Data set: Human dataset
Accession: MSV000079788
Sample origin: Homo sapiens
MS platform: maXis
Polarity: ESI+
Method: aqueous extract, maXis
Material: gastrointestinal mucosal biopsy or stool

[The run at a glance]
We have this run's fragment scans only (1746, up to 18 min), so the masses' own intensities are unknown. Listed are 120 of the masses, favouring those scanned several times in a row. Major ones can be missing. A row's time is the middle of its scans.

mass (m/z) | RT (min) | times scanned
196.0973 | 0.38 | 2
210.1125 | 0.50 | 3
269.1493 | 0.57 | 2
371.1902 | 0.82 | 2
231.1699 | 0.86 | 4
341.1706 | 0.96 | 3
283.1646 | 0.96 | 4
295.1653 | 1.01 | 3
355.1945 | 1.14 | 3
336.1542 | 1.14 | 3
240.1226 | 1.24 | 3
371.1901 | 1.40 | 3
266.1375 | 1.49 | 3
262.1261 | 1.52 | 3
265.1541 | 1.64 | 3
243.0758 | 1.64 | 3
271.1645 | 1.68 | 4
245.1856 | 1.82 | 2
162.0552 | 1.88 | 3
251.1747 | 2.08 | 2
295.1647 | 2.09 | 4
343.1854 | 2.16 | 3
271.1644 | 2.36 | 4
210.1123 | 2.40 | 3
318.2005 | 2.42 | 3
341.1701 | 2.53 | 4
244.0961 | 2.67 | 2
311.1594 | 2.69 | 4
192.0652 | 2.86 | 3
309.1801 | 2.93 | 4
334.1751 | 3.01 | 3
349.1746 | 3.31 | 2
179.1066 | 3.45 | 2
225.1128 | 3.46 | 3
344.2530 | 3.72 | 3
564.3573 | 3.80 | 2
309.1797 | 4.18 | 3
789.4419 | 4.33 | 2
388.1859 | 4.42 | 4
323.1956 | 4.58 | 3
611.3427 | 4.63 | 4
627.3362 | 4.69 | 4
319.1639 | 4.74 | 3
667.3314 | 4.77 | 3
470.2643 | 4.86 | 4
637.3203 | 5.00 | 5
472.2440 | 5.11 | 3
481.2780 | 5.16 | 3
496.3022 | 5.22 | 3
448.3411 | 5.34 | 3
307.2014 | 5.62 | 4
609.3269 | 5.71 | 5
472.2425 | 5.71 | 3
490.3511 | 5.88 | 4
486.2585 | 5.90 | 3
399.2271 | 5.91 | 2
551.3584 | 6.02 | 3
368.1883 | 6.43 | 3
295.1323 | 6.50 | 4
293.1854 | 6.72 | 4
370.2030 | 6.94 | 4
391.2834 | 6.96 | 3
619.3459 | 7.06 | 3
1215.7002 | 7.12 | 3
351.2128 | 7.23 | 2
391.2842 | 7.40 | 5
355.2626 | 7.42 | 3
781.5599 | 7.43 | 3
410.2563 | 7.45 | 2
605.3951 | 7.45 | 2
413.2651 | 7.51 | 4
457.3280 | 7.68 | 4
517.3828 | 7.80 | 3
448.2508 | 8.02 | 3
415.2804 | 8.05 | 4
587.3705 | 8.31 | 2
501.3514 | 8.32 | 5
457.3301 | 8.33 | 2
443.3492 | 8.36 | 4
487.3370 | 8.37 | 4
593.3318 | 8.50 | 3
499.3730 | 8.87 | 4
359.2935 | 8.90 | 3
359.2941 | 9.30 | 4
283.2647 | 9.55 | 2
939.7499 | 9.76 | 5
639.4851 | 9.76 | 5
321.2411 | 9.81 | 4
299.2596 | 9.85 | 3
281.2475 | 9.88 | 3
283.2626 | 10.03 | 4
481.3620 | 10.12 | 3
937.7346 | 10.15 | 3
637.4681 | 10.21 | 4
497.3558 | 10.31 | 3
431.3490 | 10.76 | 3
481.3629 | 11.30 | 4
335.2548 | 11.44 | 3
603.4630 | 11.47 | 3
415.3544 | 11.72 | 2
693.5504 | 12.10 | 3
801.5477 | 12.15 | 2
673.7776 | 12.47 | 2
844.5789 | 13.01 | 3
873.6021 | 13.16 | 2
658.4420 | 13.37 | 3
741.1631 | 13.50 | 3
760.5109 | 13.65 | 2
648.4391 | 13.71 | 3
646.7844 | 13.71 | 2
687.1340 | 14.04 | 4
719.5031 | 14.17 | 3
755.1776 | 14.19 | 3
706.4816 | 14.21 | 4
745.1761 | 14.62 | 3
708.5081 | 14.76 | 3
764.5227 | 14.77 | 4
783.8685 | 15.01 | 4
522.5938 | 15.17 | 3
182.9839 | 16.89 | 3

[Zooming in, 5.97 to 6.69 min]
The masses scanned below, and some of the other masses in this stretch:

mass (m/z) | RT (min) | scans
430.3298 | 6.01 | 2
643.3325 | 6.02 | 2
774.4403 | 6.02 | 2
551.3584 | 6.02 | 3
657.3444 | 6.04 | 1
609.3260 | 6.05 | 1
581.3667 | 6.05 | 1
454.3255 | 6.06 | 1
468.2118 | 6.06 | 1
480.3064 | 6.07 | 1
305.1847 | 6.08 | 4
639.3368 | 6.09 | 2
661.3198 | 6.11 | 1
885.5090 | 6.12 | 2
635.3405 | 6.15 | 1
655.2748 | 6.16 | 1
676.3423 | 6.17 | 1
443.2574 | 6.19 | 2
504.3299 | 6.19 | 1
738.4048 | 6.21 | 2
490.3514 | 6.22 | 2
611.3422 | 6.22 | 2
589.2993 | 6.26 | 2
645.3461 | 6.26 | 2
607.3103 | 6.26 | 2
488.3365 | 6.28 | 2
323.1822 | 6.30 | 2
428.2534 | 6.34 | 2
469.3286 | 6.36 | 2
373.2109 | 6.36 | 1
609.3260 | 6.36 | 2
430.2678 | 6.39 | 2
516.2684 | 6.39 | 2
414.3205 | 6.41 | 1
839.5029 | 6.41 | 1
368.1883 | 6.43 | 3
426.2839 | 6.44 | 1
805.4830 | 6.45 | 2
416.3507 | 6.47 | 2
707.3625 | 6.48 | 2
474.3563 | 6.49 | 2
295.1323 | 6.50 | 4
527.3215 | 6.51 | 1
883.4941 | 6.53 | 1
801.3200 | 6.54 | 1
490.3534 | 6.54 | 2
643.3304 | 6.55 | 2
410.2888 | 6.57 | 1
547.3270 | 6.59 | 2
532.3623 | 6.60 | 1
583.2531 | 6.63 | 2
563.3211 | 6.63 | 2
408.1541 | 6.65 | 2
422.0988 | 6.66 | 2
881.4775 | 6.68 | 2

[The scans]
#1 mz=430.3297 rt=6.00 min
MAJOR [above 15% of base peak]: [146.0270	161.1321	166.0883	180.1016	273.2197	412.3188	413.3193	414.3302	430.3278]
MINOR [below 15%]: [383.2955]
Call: The ion is C27H44NO3+. (p = 0.92).
Annotated peaks: 161.1321 C12H17+; 180.1016 C10H14NO2+; 383.2955 C26H39O2+ (CH5NO lost); 412.3188 C27H42NO2+ (H2O lost); 430.3278 C27H44NO3+ (precursor)

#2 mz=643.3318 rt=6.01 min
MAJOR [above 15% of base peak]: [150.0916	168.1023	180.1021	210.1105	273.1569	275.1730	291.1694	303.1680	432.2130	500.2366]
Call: Fragments with one fitting formula: 168.1023 C9H14NO2+, 150.0916 C9H12NO+. Candidate ion formulas, none certain: C33H47N4O9+ 0.24. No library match.

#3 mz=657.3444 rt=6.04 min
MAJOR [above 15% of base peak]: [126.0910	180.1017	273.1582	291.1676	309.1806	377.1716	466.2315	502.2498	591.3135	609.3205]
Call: Fragments with one fitting formula: 126.0910 C7H12NO+. No confident formula. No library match.

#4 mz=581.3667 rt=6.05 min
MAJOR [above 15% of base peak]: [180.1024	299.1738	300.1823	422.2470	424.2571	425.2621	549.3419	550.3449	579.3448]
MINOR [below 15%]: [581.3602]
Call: Losses from the precursor: CH4O to 549.3419. No confident formula. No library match.

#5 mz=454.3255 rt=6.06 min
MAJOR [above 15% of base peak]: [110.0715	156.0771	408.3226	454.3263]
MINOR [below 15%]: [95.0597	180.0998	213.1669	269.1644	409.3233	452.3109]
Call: Candidate ion formulas, none certain: C24H44N3O5+ 0.68. If right, neutral C24H43N3O5, [M+H]+. If C24H44N3O5+: assigned ions: 408.3226 C23H42N3O3+, 156.0771 C6H10N3O2+, 110.0715 C5H8N3+, 95.0597 C5H7N2+. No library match.

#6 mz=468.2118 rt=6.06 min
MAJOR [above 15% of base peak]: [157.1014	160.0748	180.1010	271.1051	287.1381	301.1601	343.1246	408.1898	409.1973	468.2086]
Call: Fragments with one fitting formula: 157.1014 C12H13+. No confident formula. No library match.

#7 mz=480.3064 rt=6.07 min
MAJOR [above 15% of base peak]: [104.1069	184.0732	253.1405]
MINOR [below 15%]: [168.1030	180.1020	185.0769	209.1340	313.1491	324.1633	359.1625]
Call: [M+H]+ of LPC 15:1, C23H46NO7P (rule-based lipid annotation).
Annotated peaks: 104.1069 C5H14NO+; 180.1020 C10H14NO2+; 184.0732 C5H15NO4P+

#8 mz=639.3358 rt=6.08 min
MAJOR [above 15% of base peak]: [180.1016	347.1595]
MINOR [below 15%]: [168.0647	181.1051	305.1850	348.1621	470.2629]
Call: Likely formula C34H46N4O8 ([M+H]+, ion C34H47N4O8+). (p = 0.77). Likely class: Tetrapyrroles and derivatives.
Annotated peaks: 168.0647 C8H10NO3+; 180.1016 C10H14NO2+; 305.1850 C17H25N2O3+; 347.1595 C18H23N2O5+; 470.2629 C26H36N3O5+

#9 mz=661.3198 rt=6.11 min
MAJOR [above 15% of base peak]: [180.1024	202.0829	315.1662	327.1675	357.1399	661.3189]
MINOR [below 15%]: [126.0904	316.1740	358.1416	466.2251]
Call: Appears at about the same time as scan 8, and the two masses fit one molecule, C34H46N4O8, as [M+H]+ there and [M+Na]+ here. The ion is then C34H46N4NaO8+.
Annotated peaks: 126.0904 C7H12NO+; 180.1024 C10H14NO2+; 327.1675 C17H24N2NaO3+; 357.1399 C14H21N4O7+; 661.3189 C34H46N4NaO8+ (precursor)

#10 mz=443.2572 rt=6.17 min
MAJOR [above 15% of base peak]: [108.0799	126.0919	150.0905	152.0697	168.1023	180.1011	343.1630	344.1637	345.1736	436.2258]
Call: Fragments with one fitting formula: 168.1023 C9H14NO2+. No confident formula. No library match.

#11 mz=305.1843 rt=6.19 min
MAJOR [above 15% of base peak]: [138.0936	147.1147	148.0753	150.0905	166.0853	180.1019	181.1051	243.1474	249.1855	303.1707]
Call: The ion is C17H25N2O3+. This scan alone may not settle the call.

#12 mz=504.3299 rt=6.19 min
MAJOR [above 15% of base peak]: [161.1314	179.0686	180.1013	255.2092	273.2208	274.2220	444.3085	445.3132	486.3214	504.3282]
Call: Likely formula C29H45NO6 ([M+H]+, ion C29H46NO6+). (p = 0.91). Likely class: Steroids and steroid derivatives.
Ranked candidates for C29H45NO6 [M+H]+: CC(=O)OC1CC(C(=O)O)CNC12OC1CC3C4CCC5CC(O)CCC5(C)C4CCC3(C)C1C2C (in silico), p=0.11; something else, p=0.89
Annotated peaks: 161.1314 C12H17+; 180.1013 C10H14NO2+; 273.2208 C19H29O+; 444.3085 C27H42NO4+ (C2H4O2 lost); 486.3214 C29H44NO5+ (H2O lost); 504.3282 C29H46NO6+ (precursor)

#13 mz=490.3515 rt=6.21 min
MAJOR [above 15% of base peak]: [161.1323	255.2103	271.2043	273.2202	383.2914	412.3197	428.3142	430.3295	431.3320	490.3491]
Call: Tentative composition C29H48NO5+. (p = 0.88). Likely class: Steroids and steroid derivatives.
Annotated peaks: 161.1323 C12H17+; 255.2103 C19H27+; 271.2043 C19H27O+; 273.2202 C19H29O+; 412.3197 C27H42NO2+ (C2H6O3 lost); 428.3142 C27H42NO3+ (C2H6O2 lost); 430.3295 C27H44NO3+ (C2H4O2 lost); 490.3491 C29H48NO5+ (precursor)

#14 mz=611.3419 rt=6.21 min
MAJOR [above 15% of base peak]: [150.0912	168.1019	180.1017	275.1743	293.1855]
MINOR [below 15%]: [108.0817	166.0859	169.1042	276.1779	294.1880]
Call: Tentative composition C33H47N4O7+. (p = 0.85). Likely class: Tetrapyrroles and derivatives.
Annotated peaks: 150.0912 C9H12NO+; 166.0859 C9H12NO2+; 168.1019 C9H14NO2+; 180.1017 C10H14NO2+; 275.1743 C16H23N2O2+; 293.1855 C16H25N2O3+

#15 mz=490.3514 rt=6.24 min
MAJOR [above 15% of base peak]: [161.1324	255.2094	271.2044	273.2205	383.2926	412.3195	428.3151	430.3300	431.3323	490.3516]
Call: The ion is C29H48NO5+. (p = 1.00).
Annotated peaks: 161.1324 C12H17+; 255.2094 C19H27+; 271.2044 C19H27O+; 273.2205 C19H29O+; 383.2926 C26H39O2+; 412.3195 C27H42NO2+ (C2H6O3 lost); 428.3151 C27H42NO3+ (C2H6O2 lost); 430.3300 C27H44NO3+ (C2H4O2 lost); 490.3516 C29H48NO5+ (precursor)

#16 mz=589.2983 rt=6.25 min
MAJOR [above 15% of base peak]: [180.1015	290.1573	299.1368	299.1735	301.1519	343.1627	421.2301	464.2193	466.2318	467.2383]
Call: Likely formula C33H40N4O6 ([M+H]+, ion C33H41N4O6+). (p = 0.72). Likely class: Tetrapyrroles and derivatives. This scan alone may not settle the call.
Ranked candidates for C33H40N4O6 [M+H]+: C=CC1=C(C)C(CC2=NC(=Cc3[nH]c(CC4NC(=O)C(C)=C4CC)c(C)c3CCC(=O)O)C(CCC(=O)O)=C2C)NC1=O, p=0.21; something else, p=0.79
Annotated peaks: 180.1015 C10H14NO2+; 299.1368 C14H21NO6+•; 299.1735 C15H25NO5+•; 301.1519 C14H23NO6+•; 466.2318 C26H32N3O5+

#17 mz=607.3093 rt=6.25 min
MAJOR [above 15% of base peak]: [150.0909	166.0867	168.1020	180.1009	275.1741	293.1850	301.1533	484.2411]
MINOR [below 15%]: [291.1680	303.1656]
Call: Likely formula C33H42N4O7 ([M+H]+, ion C33H43N4O7+). (p = 0.73).
Annotated peaks: 150.0909 C9H12NO+; 166.0867 C9H12NO2+; 168.1020 C9H14NO2+; 180.1009 C10H14NO2+; 275.1741 C16H23N2O2+; 293.1850 C16H25N2O3+; 301.1533 C17H21N2O3+; 303.1656 C12H23N4O5+

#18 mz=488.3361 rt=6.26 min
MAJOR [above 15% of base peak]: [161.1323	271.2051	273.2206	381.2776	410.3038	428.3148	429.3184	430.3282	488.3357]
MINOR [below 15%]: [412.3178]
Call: Likely formula C29H45NO5 ([M+H]+, ion C29H46NO5+). (p = 0.96). Likely class: Steroids and steroid derivatives.
Annotated peaks: 161.1323 C12H17+; 271.2051 C19H27O+; 273.2206 C19H29O+; 381.2776 C26H37O2+; 410.3038 C27H40NO2+ (C2H6O3 lost); 428.3148 C27H42NO3+ (C2H4O2 lost); 488.3357 C29H46NO5+ (precursor)

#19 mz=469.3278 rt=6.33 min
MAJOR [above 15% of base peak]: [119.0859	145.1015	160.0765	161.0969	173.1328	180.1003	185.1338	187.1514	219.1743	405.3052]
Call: Tentative composition C28H46NaO4+.

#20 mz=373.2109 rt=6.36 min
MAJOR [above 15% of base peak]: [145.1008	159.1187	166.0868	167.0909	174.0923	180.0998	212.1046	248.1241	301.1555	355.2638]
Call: Tentative composition C21H29N2O4+.

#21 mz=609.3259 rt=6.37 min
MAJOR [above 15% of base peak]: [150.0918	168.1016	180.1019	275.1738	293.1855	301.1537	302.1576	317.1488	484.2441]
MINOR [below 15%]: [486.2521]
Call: Likely formula C33H44N4O7 ([M+H]+, ion C33H45N4O7+). (p = 0.91). Likely class: Tetrapyrroles and derivatives.
Ranked candidates for C33H44N4O7 [M+H]+: CCC1=C(C)C(Cc2[nH]c(Cc3[nH]c(CC4NC(=O)C(C)=C4CCO)c(C)c3CCC(=O)O)c(CCC(=O)O)c2C)NC1=O, p=0.13; something else, p=0.87
Annotated peaks: 150.0918 C9H12NO+; 168.1016 C9H14NO2+; 180.1019 C10H14NO2+; 293.1855 C16H25N2O3+; 301.1537 C17H21N2O3+; 317.1488 C17H21N2O4+; 484.2441 C26H34N3O6+; 486.2521 C30H34N2O4+•

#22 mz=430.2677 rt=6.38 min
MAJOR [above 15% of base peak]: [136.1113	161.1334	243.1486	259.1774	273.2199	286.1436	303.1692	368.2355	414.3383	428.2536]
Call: Fragments with one fitting formula: 136.1113 C9H14N+. No confident formula. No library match.

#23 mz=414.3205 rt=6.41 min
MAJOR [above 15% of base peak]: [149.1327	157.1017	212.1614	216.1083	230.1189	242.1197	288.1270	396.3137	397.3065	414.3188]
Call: Tentative composition C23H44NO5+. Some main peaks are unassigned, so the spectrum may be mixed.

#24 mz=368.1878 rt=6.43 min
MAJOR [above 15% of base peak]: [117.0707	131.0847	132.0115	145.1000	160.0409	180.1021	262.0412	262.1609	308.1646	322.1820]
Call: Tentative composition C19H30NO4S+.

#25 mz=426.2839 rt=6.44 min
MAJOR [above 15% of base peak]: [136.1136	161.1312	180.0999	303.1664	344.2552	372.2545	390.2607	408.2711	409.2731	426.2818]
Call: Tentative composition C23H40NO6+.

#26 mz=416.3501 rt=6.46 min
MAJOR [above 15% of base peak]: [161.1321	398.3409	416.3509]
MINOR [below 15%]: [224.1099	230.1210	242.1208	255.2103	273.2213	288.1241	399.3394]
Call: [M+H]+ of C27H45NO2; best candidate, uncertain: Tomatidine, CC1CCC2(NC1)OC1CC3C4CCC5CC(O)CCC5(C)C4CCC3(C)C1C2C. (p = 0.66). Likely class: Steroids and steroid derivatives.
Ranked candidates for C27H45NO2 [M+H]+: Tomatidine, CC1CCC2(NC1)OC1CC3C4CCC5CC(O)CCC5(C)C4CCC3(C)C1C2C, p=0.66; CC1=C(CCC(C)CN)OC2CC3C4CCC5CC(O)CCC5(C)C4CCC3(C)C12, p=0.04; COC1CCC2C(CCC3C2CCC2(C)C3CC3OC4(CCC(C)CN4)C(C)C32)C1, p=0.03; something else, p=0.27
Annotated peaks: 161.1321 C12H17+; 255.2103 C19H27+; 273.2213 C19H29O+; 398.3409 C27H44NO+ (H2O lost); 416.3509 C27H46NO2+ (precursor)

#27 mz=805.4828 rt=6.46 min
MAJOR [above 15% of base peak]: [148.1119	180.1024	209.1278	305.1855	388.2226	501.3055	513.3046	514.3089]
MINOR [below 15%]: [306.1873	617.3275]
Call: Fragments with one fitting formula: 148.1119 C10H14N+. No confident formula. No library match.

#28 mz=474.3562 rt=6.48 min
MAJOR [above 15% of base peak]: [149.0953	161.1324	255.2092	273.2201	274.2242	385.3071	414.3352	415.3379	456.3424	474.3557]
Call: The ion is C29H48NO4+. (p = 0.99). Likely class: Steroids and steroid derivatives.
Annotated peaks: 149.0953 C10H13O+; 161.1324 C12H17+; 273.2201 C19H29O+; 414.3352 C27H44NO2+ (C2H4O2 lost); 474.3557 C29H48NO4+ (precursor)

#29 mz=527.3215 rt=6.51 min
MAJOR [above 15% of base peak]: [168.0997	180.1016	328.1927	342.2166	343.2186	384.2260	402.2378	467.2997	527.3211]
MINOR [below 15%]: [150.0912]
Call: Tentative composition C29H43N4O5+. This scan alone may not settle the call. (p = 0.71).
Annotated peaks: 150.0912 C9H12NO+; 168.0997 C7H12N4O+•; 180.1016 C10H14NO2+; 342.2166 C20H28N3O2+; 402.2378 C22H32N3O4+; 467.2997 C27H39N4O3+ (C2H4O2 lost); 527.3211 C29H43N4O5+ (precursor)

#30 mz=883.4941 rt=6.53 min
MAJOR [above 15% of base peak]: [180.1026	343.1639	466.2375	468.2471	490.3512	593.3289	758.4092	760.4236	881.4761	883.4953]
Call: No confident formula. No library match.

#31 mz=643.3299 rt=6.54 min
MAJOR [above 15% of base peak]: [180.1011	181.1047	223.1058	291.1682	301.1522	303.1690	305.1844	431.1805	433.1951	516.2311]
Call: Tentative composition C28H47N6O11+. The call may need more than this one scan. (p = 0.67).
Annotated peaks: 180.1011 C10H14NO2+

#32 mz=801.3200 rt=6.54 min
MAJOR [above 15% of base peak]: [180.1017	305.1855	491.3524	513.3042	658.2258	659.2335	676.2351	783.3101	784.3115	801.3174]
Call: Losses from the precursor: H2O to 783.3101. No confident formula. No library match.

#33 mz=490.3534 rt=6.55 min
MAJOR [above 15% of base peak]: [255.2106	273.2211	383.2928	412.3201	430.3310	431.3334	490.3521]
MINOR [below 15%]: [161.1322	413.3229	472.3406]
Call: Likely formula C29H47NO5 ([M+H]+, ion C29H48NO5+). (p = 0.94). Likely class: Steroids and steroid derivatives.
Ranked candidates for C29H47NO5 [M+H]+: CC(=O)OC1CC(CO)CNC12OC1CC3C4CCC5CC(O)CCC5(C)C4CCC3(C)C1C2C (in silico), p=0.15; CC(=O)OC1CCC2(C)C(CCC3C2CCC2(C)C3CC3OC4(NCC(CO)CC4O)C(C)C32)C1 (in silico), p=0.03; something else, p=0.82
Annotated peaks: 161.1322 C12H17+; 255.2106 C19H27+; 273.2211 C19H29O+; 383.2928 C26H39O2+; 412.3201 C27H42NO2+ (C2H6O3 lost); 430.3310 C27H44NO3+ (C2H4O2 lost); 472.3406 C29H46NO4+ (H2O lost); 490.3521 C29H48NO5+ (precursor)

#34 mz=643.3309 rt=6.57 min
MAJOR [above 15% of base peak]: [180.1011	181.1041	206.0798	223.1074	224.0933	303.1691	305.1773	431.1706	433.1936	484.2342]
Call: C32H42F3N8O3+ fits the precursor's mass; [M+H]+ of C32H41F3N8O3. Structure not assigned.
Annotated peaks: 223.1074 C11H15N2O3+

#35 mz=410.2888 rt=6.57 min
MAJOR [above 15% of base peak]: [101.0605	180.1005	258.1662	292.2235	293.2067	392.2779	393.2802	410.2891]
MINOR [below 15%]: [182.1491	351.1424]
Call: Tentative composition C23H40NO5+.

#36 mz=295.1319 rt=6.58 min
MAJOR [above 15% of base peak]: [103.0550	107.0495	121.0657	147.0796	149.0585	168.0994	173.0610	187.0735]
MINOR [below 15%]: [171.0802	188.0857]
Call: Fragments with one fitting formula: 107.0495 C7H7O+. No confident formula. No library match.

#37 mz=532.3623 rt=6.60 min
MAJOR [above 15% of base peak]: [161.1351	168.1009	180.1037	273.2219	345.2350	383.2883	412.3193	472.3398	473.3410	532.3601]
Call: Tentative composition C31H50NO6+.

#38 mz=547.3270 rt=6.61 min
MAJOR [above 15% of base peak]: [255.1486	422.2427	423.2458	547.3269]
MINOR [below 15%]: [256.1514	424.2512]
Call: Likely formula C32H42N4O4 ([M+H]+, ion C32H43N4O4+). (p = 0.80). Likely class: Tetrapyrroles and derivatives.
Annotated peaks: 255.1486 C16H19N2O+; 422.2427 C25H32N3O3+; 547.3269 C32H43N4O4+ (precursor)

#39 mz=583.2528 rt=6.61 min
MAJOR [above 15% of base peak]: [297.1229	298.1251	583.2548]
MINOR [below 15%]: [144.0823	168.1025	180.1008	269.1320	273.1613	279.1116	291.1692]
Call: Likely formula C33H34N4O6 ([M+H]+, ion C33H35N4O6+). (p = 0.80).
Annotated peaks: 168.1025 C9H14NO2+; 269.1320 C21H17+; 279.1116 C17H15N2O2+; 291.1692 C16H23N2O3+; 297.1229 C17H17N2O3+; 583.2548 C33H35N4O6+ (precursor)

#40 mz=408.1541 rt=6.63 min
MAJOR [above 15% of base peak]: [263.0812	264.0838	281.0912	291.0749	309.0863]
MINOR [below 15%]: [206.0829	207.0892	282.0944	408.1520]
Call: Likely formula C22H21N3O5 ([M+H]+, ion C22H22N3O5+). (p = 0.92).
Ranked candidates for C22H21N3O5 [M+H]+: CC(C)C(NC(=O)c1cc2c([nH]c3ccccc32)c(-c2ccc(CO)o2)n1)C(=O)O (in silico), p=0.23; something else, p=0.77
Annotated peaks: 263.0812 C16H11N2O2+; 281.0912 C16H13N2O3+; 291.0749 C17H11N2O3+; 309.0863 C17H13N2O4+ (C5H9NO lost); 408.1520 C22H22N3O5+ (precursor)

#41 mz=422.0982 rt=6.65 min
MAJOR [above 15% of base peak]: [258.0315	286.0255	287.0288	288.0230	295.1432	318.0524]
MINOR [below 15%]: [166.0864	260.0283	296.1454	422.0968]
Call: Likely O-Des[2-aminoethyl]-O-carboxymethyl dehydroamlodipine, CCOC(=O)c1c(COCC(=O)O)nc(C)c(C(=O)OC)c1-c1ccccc1Cl (C20H20ClNO7, [M+H]+). (p = 0.85). Likely class: Benzene and substituted derivatives.
Ranked candidates for C20H20ClNO7 [M+H]+: O-Des[2-aminoethyl]-O-carboxymethyl dehydroamlodipine, CCOC(=O)c1c(COCC(=O)O)nc(C)c(C(=O)OC)c1-c1ccccc1Cl, p=0.85; something else, p=0.15
Annotated peaks: 166.0864 C9H12NO2+; 258.0315 C14H9ClNO2+; 286.0255 C15H9ClNO3+; 318.0524 C16H13ClNO4+; 422.0968 C20H21ClNO7+ (precursor)

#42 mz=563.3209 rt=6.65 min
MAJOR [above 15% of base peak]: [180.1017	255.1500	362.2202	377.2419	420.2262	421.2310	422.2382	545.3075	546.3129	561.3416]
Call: Likely formula C32H42N4O5 ([M+H]+, ion C32H43N4O5+). (p = 0.77).
Annotated peaks: 180.1017 C10H14NO2+; 362.2202 C20H30N2O4+•; 377.2419 C21H33N2O4+; 420.2262 C25H30N3O3+

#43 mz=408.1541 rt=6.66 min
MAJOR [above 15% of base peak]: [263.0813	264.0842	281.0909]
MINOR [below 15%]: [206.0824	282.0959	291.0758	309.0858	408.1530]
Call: Likely formula C22H21N3O5 ([M+H]+, ion C22H22N3O5+). (p = 0.91).
Ranked candidates for C22H21N3O5 [M+H]+: CC(C)C(NC(=O)c1cc2c([nH]c3ccccc32)c(-c2ccc(CO)o2)n1)C(=O)O (in silico), p=0.23; something else, p=0.77
Annotated peaks: 263.0813 C16H11N2O2+; 281.0909 C16H13N2O3+; 291.0758 C17H11N2O3+; 309.0858 C17H13N2O4+ (C5H9NO lost); 408.1530 C22H22N3O5+ (precursor)

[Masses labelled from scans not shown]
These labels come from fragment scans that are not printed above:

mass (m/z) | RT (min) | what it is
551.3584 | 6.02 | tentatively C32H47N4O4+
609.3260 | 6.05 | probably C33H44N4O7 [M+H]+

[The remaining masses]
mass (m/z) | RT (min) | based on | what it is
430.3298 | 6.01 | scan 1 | C27H44NO3+
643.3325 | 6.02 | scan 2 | unknown
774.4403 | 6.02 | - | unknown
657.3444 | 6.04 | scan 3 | unknown
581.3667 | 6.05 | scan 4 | unknown
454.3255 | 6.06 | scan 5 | unknown
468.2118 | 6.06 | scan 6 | unknown
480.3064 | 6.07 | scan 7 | LPC 15:1, C23H46NO7P [M+H]+
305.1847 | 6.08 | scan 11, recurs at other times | probably C17H25N2O3+ (perhaps background, or a peak's tail)
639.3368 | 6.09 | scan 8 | probably C34H46N4O8 [M+H]+
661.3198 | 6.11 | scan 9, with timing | probably [M+Na]+ of the molecule that gives 639.3368 (C34H46N4O8)
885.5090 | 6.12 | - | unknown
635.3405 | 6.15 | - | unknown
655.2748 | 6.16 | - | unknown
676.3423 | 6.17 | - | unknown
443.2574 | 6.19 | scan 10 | unknown
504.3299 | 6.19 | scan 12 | probably C29H45NO6 [M+H]+
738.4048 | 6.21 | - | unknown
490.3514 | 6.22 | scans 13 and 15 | tentatively C29H48NO5+
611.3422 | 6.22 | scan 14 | tentatively C33H47N4O7+
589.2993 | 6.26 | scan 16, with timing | probably [M+H-H2O]+ of the molecule that gives 607.3103 (C33H42N4O7)
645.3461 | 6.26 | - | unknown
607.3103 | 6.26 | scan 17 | probably C33H42N4O7 [M+H]+
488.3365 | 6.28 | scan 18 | probably C29H45NO5 [M+H]+
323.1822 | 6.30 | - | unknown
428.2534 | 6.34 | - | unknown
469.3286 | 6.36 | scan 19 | tentatively C28H46NaO4+
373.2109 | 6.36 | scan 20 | tentatively C21H29N2O4+
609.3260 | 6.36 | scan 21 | probably C33H44N4O7 [M+H]+
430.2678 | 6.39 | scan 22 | unknown
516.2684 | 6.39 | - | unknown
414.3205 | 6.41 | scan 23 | tentatively C23H44NO5+ (the spectrum may be mixed)
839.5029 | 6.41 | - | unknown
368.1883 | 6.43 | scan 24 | tentatively C19H30NO4S+
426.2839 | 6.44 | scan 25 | tentatively C23H40NO6+
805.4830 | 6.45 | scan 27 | unknown
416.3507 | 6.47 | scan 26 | tentatively Tomatidine, C27H45NO2 [M+H]+
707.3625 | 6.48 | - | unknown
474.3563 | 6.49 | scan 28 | C29H48NO4+
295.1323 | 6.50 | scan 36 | unknown
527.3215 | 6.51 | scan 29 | tentatively C29H43N4O5+
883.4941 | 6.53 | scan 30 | unknown
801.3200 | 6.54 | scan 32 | unknown
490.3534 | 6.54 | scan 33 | probably C29H47NO5 [M+H]+
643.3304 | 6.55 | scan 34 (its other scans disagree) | probably C32H41F3N8O3 [M+H]+
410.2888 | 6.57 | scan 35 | tentatively C23H40NO5+
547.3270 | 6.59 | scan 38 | probably C32H42N4O4 [M+H]+
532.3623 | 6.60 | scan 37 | tentatively C31H50NO6+
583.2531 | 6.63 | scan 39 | probably C33H34N4O6 [M+H]+
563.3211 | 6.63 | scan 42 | probably C32H42N4O5 [M+H]+
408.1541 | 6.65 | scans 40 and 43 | probably C22H21N3O5 [M+H]+
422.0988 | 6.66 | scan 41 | likely O-Des[2-aminoethyl]-O-carboxymethyl dehydroamlodipine, C20H20ClNO7 [M+H]+
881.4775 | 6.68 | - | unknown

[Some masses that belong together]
- At 6.09 min, 2 masses probably come from one molecule, C34H46N4O8: 639.3368 [M+H]+ and 661.3198 [M+Na]+.
- At 6.26 min, 2 masses probably come from one molecule, C33H42N4O7: 607.3103 [M+H]+ and 589.2993 [M+H-H2O]+.